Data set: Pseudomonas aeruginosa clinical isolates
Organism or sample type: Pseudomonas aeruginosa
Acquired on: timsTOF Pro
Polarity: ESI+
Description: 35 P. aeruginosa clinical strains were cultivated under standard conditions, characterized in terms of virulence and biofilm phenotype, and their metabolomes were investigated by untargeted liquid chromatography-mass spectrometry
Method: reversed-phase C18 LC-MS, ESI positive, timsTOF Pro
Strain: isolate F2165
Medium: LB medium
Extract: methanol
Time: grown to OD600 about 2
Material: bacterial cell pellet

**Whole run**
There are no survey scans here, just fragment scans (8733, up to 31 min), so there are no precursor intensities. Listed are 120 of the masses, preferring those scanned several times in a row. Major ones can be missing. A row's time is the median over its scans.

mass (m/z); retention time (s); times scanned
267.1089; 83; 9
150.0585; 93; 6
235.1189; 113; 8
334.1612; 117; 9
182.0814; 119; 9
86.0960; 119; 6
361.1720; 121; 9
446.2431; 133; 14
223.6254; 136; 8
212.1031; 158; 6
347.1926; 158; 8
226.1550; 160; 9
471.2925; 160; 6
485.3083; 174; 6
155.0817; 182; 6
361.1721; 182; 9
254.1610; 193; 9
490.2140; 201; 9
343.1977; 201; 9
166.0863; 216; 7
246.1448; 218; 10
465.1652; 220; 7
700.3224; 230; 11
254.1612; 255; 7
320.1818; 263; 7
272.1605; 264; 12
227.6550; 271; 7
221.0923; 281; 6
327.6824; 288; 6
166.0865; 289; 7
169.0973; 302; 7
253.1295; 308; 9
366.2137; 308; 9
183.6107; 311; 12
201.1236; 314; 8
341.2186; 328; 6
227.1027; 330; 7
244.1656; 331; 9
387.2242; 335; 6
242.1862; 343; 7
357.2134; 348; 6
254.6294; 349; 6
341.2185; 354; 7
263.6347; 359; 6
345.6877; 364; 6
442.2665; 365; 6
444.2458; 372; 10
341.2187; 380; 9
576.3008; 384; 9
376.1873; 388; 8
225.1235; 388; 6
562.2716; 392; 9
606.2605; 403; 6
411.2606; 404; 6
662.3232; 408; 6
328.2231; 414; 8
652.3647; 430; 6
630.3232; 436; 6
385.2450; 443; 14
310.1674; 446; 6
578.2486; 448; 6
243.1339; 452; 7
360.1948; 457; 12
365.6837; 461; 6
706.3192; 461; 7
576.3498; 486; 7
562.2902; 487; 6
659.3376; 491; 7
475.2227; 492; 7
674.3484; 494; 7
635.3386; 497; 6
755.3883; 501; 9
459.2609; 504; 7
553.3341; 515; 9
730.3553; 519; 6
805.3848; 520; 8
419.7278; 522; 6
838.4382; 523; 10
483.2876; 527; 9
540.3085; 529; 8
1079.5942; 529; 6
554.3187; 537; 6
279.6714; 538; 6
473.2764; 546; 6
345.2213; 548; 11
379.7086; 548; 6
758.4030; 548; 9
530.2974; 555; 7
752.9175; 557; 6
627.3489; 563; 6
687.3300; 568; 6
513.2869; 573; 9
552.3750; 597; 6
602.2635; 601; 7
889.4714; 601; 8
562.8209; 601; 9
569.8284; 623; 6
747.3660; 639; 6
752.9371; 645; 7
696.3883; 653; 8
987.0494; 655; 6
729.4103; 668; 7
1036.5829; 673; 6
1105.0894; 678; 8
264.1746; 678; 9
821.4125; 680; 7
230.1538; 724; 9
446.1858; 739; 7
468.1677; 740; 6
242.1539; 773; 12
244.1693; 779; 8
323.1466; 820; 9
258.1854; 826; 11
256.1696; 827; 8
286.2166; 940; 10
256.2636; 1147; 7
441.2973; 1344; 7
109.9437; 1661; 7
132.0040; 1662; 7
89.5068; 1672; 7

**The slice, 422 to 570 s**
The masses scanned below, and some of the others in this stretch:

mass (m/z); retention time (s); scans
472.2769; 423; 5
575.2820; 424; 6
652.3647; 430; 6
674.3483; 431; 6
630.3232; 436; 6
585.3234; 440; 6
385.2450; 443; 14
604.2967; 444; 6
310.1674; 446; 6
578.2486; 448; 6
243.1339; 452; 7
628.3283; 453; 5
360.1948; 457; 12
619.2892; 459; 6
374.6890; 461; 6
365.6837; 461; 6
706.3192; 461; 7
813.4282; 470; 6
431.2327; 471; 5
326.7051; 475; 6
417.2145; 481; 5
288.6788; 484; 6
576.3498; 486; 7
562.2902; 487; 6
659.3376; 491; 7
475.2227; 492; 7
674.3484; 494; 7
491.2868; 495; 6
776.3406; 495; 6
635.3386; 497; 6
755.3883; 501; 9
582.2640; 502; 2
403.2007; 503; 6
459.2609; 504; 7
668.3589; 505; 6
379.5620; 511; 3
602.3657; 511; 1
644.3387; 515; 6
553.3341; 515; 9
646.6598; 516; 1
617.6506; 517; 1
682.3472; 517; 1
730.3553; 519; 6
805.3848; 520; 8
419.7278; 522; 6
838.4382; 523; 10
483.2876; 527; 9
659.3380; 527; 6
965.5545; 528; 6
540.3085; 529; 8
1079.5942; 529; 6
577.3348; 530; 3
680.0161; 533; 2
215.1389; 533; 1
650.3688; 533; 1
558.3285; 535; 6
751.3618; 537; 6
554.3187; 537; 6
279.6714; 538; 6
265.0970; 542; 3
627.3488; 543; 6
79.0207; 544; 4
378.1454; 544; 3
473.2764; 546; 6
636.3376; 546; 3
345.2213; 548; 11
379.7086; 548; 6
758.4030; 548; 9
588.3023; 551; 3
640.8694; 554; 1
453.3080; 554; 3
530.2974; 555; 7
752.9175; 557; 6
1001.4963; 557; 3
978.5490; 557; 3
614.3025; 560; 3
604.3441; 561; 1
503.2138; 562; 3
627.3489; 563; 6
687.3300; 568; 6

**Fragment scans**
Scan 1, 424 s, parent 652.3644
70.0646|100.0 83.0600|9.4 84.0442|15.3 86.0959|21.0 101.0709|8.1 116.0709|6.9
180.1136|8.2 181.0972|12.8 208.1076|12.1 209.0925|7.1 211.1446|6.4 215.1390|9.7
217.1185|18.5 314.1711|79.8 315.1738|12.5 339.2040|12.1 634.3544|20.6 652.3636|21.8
Likely formula C30H49N7O9 ([M+H]+, ion C30H50N7O9+).
Peak assignments:
70.0646 = C4H8N+
83.0600 = C4H7N2+
84.0442 = C4H6NO+
86.0959 = C5H12N+
101.0709 = C4H9N2O+
116.0709 = C5H10NO2+
180.1136 = C9H14N3O+
181.0972 = C9H13N2O2+
208.1076 = C10H14N3O2+
209.0925 = C10H13N2O3+
211.1446 = C11H19N2O2+
215.1390 = C10H19N2O3+
217.1185 = C9H17N2O4+
314.1711 = C14H24N3O5+
339.2040 = C16H27N4O4+
634.3544 = C30H48N7O8+
652.3636 = C30H50N7O9+ (precursor)

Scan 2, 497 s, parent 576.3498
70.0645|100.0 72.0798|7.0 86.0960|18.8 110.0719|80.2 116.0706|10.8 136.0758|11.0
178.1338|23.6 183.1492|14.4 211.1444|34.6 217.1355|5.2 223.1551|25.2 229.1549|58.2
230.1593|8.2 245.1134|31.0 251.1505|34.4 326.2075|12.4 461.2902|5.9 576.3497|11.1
Likely formula C28H45N7O6 ([M+H]+, ion C28H46N7O6+). Class: Polypeptides.
Peak assignments:
70.0645 = C4H8N+
86.0960 = C5H12N+
110.0719 = C5H8N3+
116.0706 = C5H10NO2+
136.0758 = C8H10NO+
178.1338 = C10H16N3+
183.1492 = C10H19N2O+
211.1444 = C11H19N2O2+
229.1549 = C11H21N2O3+
245.1134 = C10H17N2O5+
251.1505 = C12H19N4O2+
326.2075 = C16H28N3O4+
576.3497 = C28H46N7O6+ (precursor)
Candidates for C28H45N7O6 [M+H]+, with the chance of each:
5% CC(C)CC(NC(=O)C1CCCN1C(=O)C(CC(C)C)NC(=O)C(N)Cc1cnc[nH]1)C(=O)N1CCCC1C(=O)O
3% CCC(C)C(NC(=O)C1CCCN1C(=O)C(NC(=O)C(N)Cc1cnc[nH]1)C(C)CC)C(=O)N1CCCC1C(=O)O (in silico)
3% CC(C)CC(N)C(=O)NC(Cc1cnc[nH]1)C(=O)N1CCCC1C(=O)NC(CC(C)C)C(=O)N1CCCC1C(=O)O (in silico)
89% other

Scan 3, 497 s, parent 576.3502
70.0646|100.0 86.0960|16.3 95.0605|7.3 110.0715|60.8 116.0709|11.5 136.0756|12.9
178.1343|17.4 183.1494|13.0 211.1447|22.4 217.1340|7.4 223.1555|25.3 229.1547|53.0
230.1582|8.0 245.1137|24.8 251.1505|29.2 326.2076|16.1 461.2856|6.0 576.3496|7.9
Likely formula C28H45N7O6 ([M+H]+, ion C28H46N7O6+).
Peak assignments:
70.0646 = C4H8N+
86.0960 = C5H12N+
95.0605 = C5H7N2+
110.0715 = C5H8N3+
116.0709 = C5H10NO2+
136.0756 = C8H10NO+
178.1343 = C10H16N3+
183.1494 = C10H19N2O+
211.1447 = C11H19N2O2+
217.1340 = C13H17N2O+
223.1555 = C11H19N4O+
229.1547 = C11H21N2O3+
245.1137 = C10H17N2O5+
251.1505 = C12H19N4O2+
326.2076 = C16H28N3O4+
461.2856 = C23H37N6O4+
576.3496 = C28H46N7O6+ (precursor)

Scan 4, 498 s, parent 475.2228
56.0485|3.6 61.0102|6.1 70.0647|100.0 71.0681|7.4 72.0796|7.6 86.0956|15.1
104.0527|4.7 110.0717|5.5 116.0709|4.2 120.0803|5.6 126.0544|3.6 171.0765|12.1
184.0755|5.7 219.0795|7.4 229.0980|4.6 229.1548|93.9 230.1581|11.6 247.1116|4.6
The ion is C20H35N4O7S+.
Peak assignments:
61.0102 = C2H5S+
70.0647 = C4H8N+
86.0956 = C5H12N+
104.0527 = C4H10NS+
110.0717 = C5H8N3+
116.0709 = C5H10NO2+
120.0803 = C8H10N+
171.0765 = C7H11N2O3+
219.0795 = C8H15N2O3S+
229.0980 = C13H13N2O2+
229.1548 = C11H21N2O3+

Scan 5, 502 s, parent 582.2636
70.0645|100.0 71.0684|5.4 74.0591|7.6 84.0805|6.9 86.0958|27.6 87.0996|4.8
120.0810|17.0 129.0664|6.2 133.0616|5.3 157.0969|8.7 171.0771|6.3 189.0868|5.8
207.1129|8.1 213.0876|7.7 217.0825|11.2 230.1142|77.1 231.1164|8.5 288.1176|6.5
By mass alone: 129.0664 C5H9N2O2+, 120.0810 C8H10N+, 84.0805 C5H10N+, 70.0645 C4H8N+. Often a marker: 120.0810 (phenylalanine immonium), 70.0645 (proline immonium); isomers are possible.

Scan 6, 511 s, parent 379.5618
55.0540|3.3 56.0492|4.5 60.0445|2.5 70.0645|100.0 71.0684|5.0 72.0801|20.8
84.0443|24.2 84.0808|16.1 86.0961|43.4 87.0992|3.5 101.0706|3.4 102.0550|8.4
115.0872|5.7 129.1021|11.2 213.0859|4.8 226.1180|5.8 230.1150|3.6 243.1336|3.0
By mass alone: 115.0872 C5H11N2O+, 102.0550 C4H8NO2+, 86.0961 C5H12N+, 84.0808 C5H10N+, 84.0443 C4H6NO+, 70.0645 C4H8N+. Often a marker: 86.0961 (leucine or isoleucine immonium), 84.0808 (lysine or pipecolate immonium), 84.0443 (glutamate or glutamine fragment); isomers are possible.

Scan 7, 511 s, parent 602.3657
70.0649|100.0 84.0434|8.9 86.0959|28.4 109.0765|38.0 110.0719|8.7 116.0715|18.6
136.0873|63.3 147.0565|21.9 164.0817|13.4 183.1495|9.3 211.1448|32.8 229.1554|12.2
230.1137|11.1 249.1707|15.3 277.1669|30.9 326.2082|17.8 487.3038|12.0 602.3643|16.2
By mass alone: 136.0873 C7H10N3+, 109.0765 C6H9N2+, 86.0959 C5H12N+, 70.0649 C4H8N+. Often a marker: 86.0959 (leucine or isoleucine immonium), 70.0649 (proline immonium); isomers are possible.

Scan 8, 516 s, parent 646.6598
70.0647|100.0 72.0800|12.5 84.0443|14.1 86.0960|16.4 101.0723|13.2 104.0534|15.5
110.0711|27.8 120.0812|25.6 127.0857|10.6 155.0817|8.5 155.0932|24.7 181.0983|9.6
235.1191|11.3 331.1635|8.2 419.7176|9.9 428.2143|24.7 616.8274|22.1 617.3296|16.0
By mass alone: 155.0817 C7H11N2O2+, 120.0812 C8H10N+, 110.0711 C5H8N3+, 86.0960 C5H12N+, 84.0443 C4H6NO+, 70.0647 C4H8N+. Often a marker: 120.0812 (phenylalanine immonium), 110.0711 (histidine immonium), 86.0960 (leucine or isoleucine immonium); isomers are possible.

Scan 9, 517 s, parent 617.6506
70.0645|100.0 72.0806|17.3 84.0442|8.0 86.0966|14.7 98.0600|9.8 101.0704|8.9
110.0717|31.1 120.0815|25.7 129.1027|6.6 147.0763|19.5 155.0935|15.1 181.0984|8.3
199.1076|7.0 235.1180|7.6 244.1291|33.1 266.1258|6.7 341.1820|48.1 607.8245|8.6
By mass alone: 147.0763 C5H11N2O3+, 129.1027 C6H13N2O+, 120.0815 C8H10N+, 101.0704 C4H9N2O+, 98.0600 C5H8NO+, 86.0966 C5H12N+, 84.0442 C4H6NO+, 72.0806 C4H10N+. Often a marker: 120.0815 (phenylalanine immonium); isomers are possible.

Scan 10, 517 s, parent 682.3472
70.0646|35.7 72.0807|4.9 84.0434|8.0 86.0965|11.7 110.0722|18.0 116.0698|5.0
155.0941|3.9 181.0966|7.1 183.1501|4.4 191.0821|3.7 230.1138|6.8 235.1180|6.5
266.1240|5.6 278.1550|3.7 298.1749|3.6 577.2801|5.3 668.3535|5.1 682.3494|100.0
By mass alone: 86.0965 C5H12N+, 72.0807 C4H10N+, 70.0646 C4H8N+. Often a marker: 86.0965 (leucine or isoleucine immonium), 70.0646 (proline immonium); isomers are possible.

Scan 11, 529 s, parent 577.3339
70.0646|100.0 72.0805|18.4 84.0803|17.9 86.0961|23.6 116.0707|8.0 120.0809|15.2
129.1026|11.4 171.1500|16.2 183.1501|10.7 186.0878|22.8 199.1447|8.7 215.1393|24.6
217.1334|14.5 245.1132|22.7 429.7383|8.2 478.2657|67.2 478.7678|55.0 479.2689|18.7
By mass alone: 171.1500 C9H19N2O+, 129.1026 C6H13N2O+, 120.0809 C8H10N+, 116.0707 C5H10NO2+, 86.0961 C5H12N+, 84.0803 C5H10N+, 72.0805 C4H10N+, 70.0646 C4H8N+. Often a marker: 120.0809 (phenylalanine immonium), 86.0961 (leucine or isoleucine immonium), 84.0803 (lysine or pipecolate immonium); isomers are possible.

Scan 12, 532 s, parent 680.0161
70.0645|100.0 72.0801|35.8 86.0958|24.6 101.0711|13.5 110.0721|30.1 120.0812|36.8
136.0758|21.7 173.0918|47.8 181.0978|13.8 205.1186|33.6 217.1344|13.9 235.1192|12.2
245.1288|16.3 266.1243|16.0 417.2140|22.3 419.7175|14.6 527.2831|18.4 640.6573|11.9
By mass alone: 173.0918 C7H13N2O3+, 136.0758 C8H10NO+, 120.0812 C8H10N+, 101.0711 C4H9N2O+, 86.0958 C5H12N+. Often a marker: 136.0758 (tyrosine immonium), 120.0812 (phenylalanine immonium), 86.0958 (leucine or isoleucine immonium); isomers are possible.

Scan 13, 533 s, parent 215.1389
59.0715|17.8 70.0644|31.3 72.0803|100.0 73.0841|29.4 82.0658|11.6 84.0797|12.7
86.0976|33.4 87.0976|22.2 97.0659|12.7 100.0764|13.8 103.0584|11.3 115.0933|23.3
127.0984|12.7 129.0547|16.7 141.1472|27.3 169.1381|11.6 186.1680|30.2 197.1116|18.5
Likely formula C10H18N2O3 ([M+H]+, ion C10H19N2O3+).

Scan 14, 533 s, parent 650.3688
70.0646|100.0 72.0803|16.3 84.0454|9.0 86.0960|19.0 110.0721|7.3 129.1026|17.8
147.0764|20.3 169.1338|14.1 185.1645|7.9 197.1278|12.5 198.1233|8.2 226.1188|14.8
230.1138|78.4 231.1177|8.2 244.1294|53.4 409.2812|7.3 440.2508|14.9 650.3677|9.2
By mass alone: 169.1338 C9H17N2O+, 147.0764 C5H11N2O3+, 129.1026 C6H13N2O+, 86.0960 C5H12N+, 72.0803 C4H10N+, 70.0646 C4H8N+. Often a marker: 86.0960 (leucine or isoleucine immonium), 70.0646 (proline immonium); isomers are possible.

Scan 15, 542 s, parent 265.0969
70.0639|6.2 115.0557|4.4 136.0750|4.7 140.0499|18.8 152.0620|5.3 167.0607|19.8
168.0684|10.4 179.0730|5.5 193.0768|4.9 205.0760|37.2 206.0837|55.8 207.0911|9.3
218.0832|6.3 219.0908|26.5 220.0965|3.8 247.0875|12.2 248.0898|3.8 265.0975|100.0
Likely Perlolyrine, OCc1ccc(-c2nccc3c2[nH]c2ccccc23)o1 (C16H12N2O2, [M+H]+).
Peak assignments:
140.0499 = C10H6N+
167.0607 = C11H7N2+ (*c1nccc2c1[nH]c1ccccc12)
168.0684 = C11H8N2+•
193.0768 = C13H9N2+
205.0760 = C14H9N2+
206.0837 = C14H10N2+•
207.0911 = C14H11N2+
218.0832 = C15H10N2+•
247.0875 = C16H11N2O+
265.0975 = C16H13N2O2+ (precursor)
Candidates for C16H12N2O2 [M+H]+, with the chance of each:
75% Perlolyrine, OCc1ccc(-c2nccc3c2[nH]c2ccccc23)o1
3% [2-(9H-pyrido[3,4-b]indol-1-yl)furan-3-yl]methanol, OCc1ccoc1-c1nccc2c1[nH]c1ccccc12
22% other

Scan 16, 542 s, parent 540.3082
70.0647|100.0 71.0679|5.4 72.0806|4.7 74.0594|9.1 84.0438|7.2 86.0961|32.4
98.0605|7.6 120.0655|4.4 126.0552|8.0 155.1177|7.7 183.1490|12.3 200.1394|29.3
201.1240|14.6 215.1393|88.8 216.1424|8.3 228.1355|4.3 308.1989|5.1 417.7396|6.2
By mass alone: 126.0552 C6H8NO2+, 98.0605 C5H8NO+, 86.0961 C5H12N+, 84.0438 C4H6NO+, 74.0594 C3H8NO+, 70.0647 C4H8N+. Often a marker: 86.0961 (leucine or isoleucine immonium), 70.0647 (proline immonium); isomers are possible.

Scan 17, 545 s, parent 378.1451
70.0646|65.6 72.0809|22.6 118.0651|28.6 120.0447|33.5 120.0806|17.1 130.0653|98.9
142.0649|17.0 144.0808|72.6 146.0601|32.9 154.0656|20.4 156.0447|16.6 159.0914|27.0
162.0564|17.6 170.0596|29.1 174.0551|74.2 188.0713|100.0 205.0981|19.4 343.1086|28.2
Likely formula C21H19N3O4 ([M+H]+, ion C21H20N3O4+).
Peak assignments:
70.0646 = C4H8N+
72.0809 = C4H10N+
118.0651 = C8H8N+
120.0447 = C7H6NO+
120.0806 = C8H10N+
130.0653 = C9H8N+
142.0649 = C10H8N+
144.0808 = C10H10N+
146.0601 = C9H8NO+
154.0656 = C11H8N+
156.0447 = C10H6NO+
159.0914 = C10H11N2+
170.0596 = C11H8NO+
174.0551 = C10H8NO2+
188.0713 = C11H10NO2+
205.0981 = C11H13N2O2+
343.1086 = C21H15N2O3+

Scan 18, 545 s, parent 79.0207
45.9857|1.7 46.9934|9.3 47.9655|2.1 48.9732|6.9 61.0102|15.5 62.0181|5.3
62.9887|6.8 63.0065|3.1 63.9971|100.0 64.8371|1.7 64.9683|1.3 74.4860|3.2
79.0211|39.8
Likely Dimethyl sulfoxide, C[S+](C)[O-] (C2H6OS, [M+H]+).
Peak assignments:
61.0102 = C2H5S+
79.0211 = C2H7OS+ (precursor)
Candidates for C2H6OS [M+H]+, with the chance of each:
78% Dimethyl sulfoxide, C[S+](C)[O-]
22% other

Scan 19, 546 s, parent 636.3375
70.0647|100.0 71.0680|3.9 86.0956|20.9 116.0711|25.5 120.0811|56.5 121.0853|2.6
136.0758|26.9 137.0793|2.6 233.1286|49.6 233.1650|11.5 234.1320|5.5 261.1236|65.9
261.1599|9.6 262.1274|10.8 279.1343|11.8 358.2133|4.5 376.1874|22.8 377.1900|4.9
Likely formula C34H45N5O7 ([M+H]+, ion C34H46N5O7+).
Peak assignments:
70.0647 = C4H8N+
86.0956 = C5H12N+
116.0711 = C5H10NO2+
120.0811 = C8H10N+
136.0758 = C8H10NO+
233.1286 = C13H17N2O2+
233.1650 = C14H21N2O+
261.1236 = C14H17N2O3+
261.1599 = C15H21N2O2+
279.1343 = C14H19N2O4+
358.2133 = C20H28N3O3+
376.1874 = C19H26N3O5+
Candidates for C34H45N5O7 [M+H]+, with the chance of each:
7% CCC(C)C(NC(=O)C(N)Cc1ccccc1)C(=O)N1CCCC1C(=O)NC(Cc1ccc(O)cc1)C(=O)N1CCCC1C(=O)O (in silico)
3% CC(C)CC(NC(=O)C(N)Cc1ccccc1)C(=O)N1CCCC1C(=O)NC(Cc1ccc(O)cc1)C(=O)N1CCCC1C(=O)O (in silico)
90% other

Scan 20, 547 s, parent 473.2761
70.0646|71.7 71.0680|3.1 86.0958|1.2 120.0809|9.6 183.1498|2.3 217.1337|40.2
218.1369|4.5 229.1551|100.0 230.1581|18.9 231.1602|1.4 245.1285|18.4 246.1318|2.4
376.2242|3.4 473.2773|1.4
Likely formula C25H36N4O5 ([M+H]+, ion C25H37N4O5+). Class: Polypeptides.
Peak assignments:
70.0646 = C4H8N+
120.0809 = C8H10N+
217.1337 = C13H17N2O+
229.1551 = C11H21N2O3+
245.1285 = C14H17N2O2+
473.2773 = C25H37N4O5+ (precursor)
Candidates for C25H36N4O5 [M+H]+, with the chance of each:
16% CCC(C)C(NC(=O)C1CCCN1C(=O)C(Cc1ccccc1)NC(=O)C1CCCN1)C(=O)O (in silico)
5% CC(C)CC(NC(=O)C1CCCN1C(=O)C(Cc1ccccc1)NC(=O)C1CCCN1)C(=O)O (in silico)
79% other

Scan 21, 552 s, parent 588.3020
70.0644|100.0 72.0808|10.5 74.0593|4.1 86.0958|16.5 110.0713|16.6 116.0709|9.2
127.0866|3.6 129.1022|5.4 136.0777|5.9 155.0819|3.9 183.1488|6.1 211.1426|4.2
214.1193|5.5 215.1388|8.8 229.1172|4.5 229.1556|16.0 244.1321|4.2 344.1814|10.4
By mass alone: 129.1022 C6H13N2O+, 116.0709 C5H10NO2+, 110.0713 C5H8N3+, 86.0958 C5H12N+, 72.0808 C4H10N+. Often a marker: 110.0713 (histidine immonium), 86.0958 (leucine or isoleucine immonium); isomers are possible.

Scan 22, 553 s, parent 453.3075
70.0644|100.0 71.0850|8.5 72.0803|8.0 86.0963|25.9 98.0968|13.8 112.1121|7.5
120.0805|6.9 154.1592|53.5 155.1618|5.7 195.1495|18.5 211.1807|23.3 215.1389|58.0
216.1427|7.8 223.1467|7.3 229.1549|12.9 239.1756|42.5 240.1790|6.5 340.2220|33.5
Likely formula C23H40N4O5 ([M+H]+, ion C23H41N4O5+).
Peak assignments:
70.0644 = C4H8N+
71.0850 = C5H11+
72.0803 = C4H10N+
86.0963 = C5H12N+
98.0968 = C6H12N+
112.1121 = C7H14N+
120.0805 = C8H10N+
154.1592 = C10H20N+
195.1495 = C11H19N2O+
211.1807 = C12H23N2O+
215.1389 = C10H19N2O3+
229.1549 = C11H21N2O3+
239.1756 = C13H23N2O2+
340.2220 = C17H30N3O4+

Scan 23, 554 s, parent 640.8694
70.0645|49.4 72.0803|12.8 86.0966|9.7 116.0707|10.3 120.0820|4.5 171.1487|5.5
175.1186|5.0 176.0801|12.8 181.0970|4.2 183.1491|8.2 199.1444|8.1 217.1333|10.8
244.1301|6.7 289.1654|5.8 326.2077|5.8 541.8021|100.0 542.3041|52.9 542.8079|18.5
By mass alone: 116.0707 C5H10NO2+, 86.0966 C5H12N+, 72.0803 C4H10N+, 70.0645 C4H8N+. Often a marker: 70.0645 (proline immonium); isomers are possible.

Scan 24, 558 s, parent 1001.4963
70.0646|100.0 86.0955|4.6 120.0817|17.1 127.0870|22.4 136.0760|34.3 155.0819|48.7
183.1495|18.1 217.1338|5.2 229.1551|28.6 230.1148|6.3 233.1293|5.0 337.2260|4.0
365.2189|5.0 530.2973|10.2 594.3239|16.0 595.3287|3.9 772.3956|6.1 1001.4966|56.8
By mass alone: 155.0819 C7H11N2O2+, 136.0760 C8H10NO+, 127.0870 C6H11N2O+, 70.0646 C4H8N+. Often a marker: 136.0760 (tyrosine immonium), 70.0646 (proline immonium); isomers are possible.

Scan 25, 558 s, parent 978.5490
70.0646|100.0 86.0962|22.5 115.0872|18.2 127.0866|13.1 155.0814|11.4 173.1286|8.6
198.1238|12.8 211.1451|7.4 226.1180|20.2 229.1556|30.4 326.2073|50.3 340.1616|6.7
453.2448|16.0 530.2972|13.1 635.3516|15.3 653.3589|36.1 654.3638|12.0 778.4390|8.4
By mass alone: 173.1286 C8H17N2O2+, 127.0866 C6H11N2O+, 115.0872 C5H11N2O+, 86.0962 C5H12N+, 70.0646 C4H8N+. Often a marker: 86.0962 (leucine or isoleucine immonium), 70.0646 (proline immonium); isomers are possible.

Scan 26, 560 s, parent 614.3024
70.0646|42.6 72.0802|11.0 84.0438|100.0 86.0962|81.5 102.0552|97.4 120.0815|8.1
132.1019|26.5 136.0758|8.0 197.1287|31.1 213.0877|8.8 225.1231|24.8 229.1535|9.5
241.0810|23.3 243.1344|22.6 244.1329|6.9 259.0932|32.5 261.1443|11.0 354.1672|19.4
Likely formula C27H43N5O11 ([M+H]+, ion C27H44N5O11+). Class: Polypeptides.
Peak assignments:
70.0646 = C4H8N+
72.0802 = C4H10N+
84.0438 = C4H6NO+
86.0962 = C5H12N+
102.0552 = C4H8NO2+
120.0815 = C8H10N+
132.1019 = C6H14NO2+
136.0758 = C8H10NO+
197.1287 = C10H17N2O2+
213.0877 = C9H13N2O4+
225.1231 = C11H17N2O3+
241.0810 = C8H11N5O4+•
243.1344 = C11H19N2O4+
244.1329 = C15H18NO2+
259.0932 = C10H15N2O6+
261.1443 = C11H21N2O5+
354.1672 = C16H24N3O6+
Candidates for C27H43N5O11 [M+H]+, with the chance of each:
11% CC(C)CC(NC(=O)C(CCC(=O)O)NC(=O)C(CCC(=O)O)NC(=O)C(CC(C)C)NC(=O)C1CCC(=O)N1)C(=O)O (in silico)
5% CCC(C)C(NC(=O)C(CCC(=O)O)NC(=O)C(CCC(=O)O)NC(=O)C(NC(=O)C1CCC(=O)N1)C(C)CC)C(=O)O (in silico)
84% other

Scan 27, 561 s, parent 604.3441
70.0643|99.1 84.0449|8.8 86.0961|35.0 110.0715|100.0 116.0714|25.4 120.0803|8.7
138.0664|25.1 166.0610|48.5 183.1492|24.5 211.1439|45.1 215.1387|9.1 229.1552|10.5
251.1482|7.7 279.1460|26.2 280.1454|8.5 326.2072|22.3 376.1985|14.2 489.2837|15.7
Likely formula C29H45N7O7 ([M+H]+, ion C29H46N7O7+). Class: Polypeptides.
Peak assignments:
70.0643 = C4H8N+
84.0449 = C4H6NO+
86.0961 = C5H12N+
110.0715 = C5H8N3+
116.0714 = C5H10NO2+
120.0803 = C8H10N+
138.0664 = C6H8N3O+
166.0610 = C7H8N3O2+
183.1492 = C10H19N2O+
211.1439 = C11H19N2O2+
215.1387 = C10H19N2O3+
229.1552 = C11H21N2O3+
279.1460 = C13H19N4O3+
280.1454 = C17H18N3O+
326.2072 = C16H28N3O4+
376.1985 = C18H26N5O4+

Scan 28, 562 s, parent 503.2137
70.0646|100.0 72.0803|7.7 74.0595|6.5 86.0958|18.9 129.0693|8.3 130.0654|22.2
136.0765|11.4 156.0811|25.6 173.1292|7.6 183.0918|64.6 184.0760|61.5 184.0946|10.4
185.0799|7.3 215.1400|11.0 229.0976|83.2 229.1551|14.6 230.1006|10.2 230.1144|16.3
By mass alone: 156.0811 C11H10N+, 136.0765 C8H10NO+, 130.0654 C9H8N+, 86.0958 C5H12N+, 74.0595 C3H8NO+, 72.0803 C4H10N+, 70.0646 C4H8N+. Often a marker: 130.0654 (indole methylene), 70.0646 (proline immonium); isomers are possible. Ranked ion formulas (unconfirmed): C24H31N4O8+, score 0.13.

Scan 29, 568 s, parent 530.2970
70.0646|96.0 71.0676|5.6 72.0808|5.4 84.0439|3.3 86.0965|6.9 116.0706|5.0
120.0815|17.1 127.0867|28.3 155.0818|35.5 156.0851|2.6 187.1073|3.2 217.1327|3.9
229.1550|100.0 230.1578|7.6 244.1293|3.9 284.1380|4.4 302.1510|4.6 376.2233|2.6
Likely formula C27H39N5O6 ([M+H]+, ion C27H40N5O6+). Class: Polypeptides.
Peak assignments:
70.0646 = C4H8N+
72.0808 = C4H10N+
86.0965 = C5H12N+
116.0706 = C5H10NO2+
120.0815 = C8H10N+
127.0867 = C6H11N2O+
155.0818 = C7H11N2O2+
229.1550 = C11H21N2O3+
302.1510 = C16H20N3O3+
Candidates for C27H39N5O6 [M+H]+, with the chance of each:
49% CCC(C)C(NC(=O)C1CCCN1C(=O)C(Cc1ccccc1)NC(=O)C1CCCN1C(=O)CN)C(=O)O
21% CC(C)CC(NC(=O)C1CCCN1C(=O)C(Cc1ccccc1)NC(=O)C1CCCN1C(=O)CN)C(=O)O
30% other

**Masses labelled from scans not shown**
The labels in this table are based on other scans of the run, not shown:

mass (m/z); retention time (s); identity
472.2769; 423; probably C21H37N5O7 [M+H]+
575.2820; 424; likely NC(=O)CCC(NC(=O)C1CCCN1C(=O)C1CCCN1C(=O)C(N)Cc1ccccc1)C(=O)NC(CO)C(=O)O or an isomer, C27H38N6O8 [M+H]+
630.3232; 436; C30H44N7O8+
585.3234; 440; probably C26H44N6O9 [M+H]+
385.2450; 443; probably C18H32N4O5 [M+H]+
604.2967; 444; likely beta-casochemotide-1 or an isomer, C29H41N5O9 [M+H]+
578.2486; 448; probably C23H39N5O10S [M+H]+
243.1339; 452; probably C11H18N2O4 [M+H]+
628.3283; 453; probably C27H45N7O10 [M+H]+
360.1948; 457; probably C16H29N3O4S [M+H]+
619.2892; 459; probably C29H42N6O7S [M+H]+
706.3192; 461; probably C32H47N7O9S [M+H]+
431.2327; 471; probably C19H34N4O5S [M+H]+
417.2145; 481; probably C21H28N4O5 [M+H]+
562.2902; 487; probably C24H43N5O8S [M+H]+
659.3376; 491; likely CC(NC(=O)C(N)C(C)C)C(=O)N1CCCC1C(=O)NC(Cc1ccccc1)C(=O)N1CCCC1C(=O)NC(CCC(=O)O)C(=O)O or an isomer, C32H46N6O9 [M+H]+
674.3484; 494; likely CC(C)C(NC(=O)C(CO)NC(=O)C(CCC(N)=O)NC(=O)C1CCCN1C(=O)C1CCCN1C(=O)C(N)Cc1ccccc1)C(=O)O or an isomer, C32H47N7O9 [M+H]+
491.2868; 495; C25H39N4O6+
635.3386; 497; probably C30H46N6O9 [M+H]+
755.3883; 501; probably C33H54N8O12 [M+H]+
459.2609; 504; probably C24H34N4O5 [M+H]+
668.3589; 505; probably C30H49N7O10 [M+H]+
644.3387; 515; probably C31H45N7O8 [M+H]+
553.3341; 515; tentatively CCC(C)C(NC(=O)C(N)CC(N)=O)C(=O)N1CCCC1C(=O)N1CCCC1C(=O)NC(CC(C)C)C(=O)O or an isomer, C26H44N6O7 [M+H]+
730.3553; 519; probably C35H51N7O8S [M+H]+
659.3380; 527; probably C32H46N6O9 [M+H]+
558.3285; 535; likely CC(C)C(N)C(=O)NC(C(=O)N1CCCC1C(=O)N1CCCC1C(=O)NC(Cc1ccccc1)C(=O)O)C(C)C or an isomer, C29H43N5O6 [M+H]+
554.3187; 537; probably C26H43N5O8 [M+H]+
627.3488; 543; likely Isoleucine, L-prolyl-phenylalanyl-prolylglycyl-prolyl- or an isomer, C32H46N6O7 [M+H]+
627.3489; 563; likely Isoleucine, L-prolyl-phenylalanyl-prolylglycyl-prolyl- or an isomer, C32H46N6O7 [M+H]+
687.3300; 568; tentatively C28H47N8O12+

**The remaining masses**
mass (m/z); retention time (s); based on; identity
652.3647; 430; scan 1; probably C30H49N7O9 [M+H]+
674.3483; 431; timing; probably [M+Na]+ of the molecule that gives 652.3647 (C30H49N7O9)
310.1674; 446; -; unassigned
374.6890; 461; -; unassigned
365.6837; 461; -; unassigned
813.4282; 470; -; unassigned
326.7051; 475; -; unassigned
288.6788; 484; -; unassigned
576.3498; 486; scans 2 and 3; probably C28H45N7O6 [M+H]+
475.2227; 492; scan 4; C20H35N4O7S+
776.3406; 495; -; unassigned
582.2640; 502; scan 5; unassigned
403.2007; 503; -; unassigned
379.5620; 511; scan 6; unassigned
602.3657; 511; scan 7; unassigned
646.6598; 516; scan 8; unassigned
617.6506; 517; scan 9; unassigned
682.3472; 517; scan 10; unassigned
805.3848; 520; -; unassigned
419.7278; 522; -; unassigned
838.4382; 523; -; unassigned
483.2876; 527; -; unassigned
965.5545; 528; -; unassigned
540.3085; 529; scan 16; unassigned
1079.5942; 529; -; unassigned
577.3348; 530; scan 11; unassigned
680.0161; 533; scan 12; unassigned
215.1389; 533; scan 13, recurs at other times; probably C10H18N2O3 [M+H]+ (perhaps background, or a peak's tail)
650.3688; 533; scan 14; unassigned
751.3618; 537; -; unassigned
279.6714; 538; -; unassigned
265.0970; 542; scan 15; likely Perlolyrine, C16H12N2O2 [M+H]+
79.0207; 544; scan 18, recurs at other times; likely Dimethyl sulfoxide, C2H6OS [M+H]+, usually a lab contaminant (perhaps background, or a peak's tail)
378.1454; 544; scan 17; probably C21H19N3O4 [M+H]+
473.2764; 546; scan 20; probably C25H36N4O5 [M+H]+
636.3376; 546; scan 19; probably C34H45N5O7 [M+H]+
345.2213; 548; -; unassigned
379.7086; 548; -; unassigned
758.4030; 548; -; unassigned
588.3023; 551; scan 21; unassigned
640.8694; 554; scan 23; unassigned
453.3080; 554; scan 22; probably C23H40N4O5 [M+H]+
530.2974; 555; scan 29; probably C27H39N5O6 [M+H]+
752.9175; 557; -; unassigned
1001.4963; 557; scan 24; unassigned
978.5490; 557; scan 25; unassigned
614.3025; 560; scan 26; probably C27H43N5O11 [M+H]+
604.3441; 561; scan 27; probably C29H45N7O7 [M+H]+
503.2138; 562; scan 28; unassigned

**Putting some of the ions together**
- At 430 s, 2 masses probably come from one molecule, C30H49N7O9: 652.3647 [M+H]+ and 674.3483 [M+Na]+.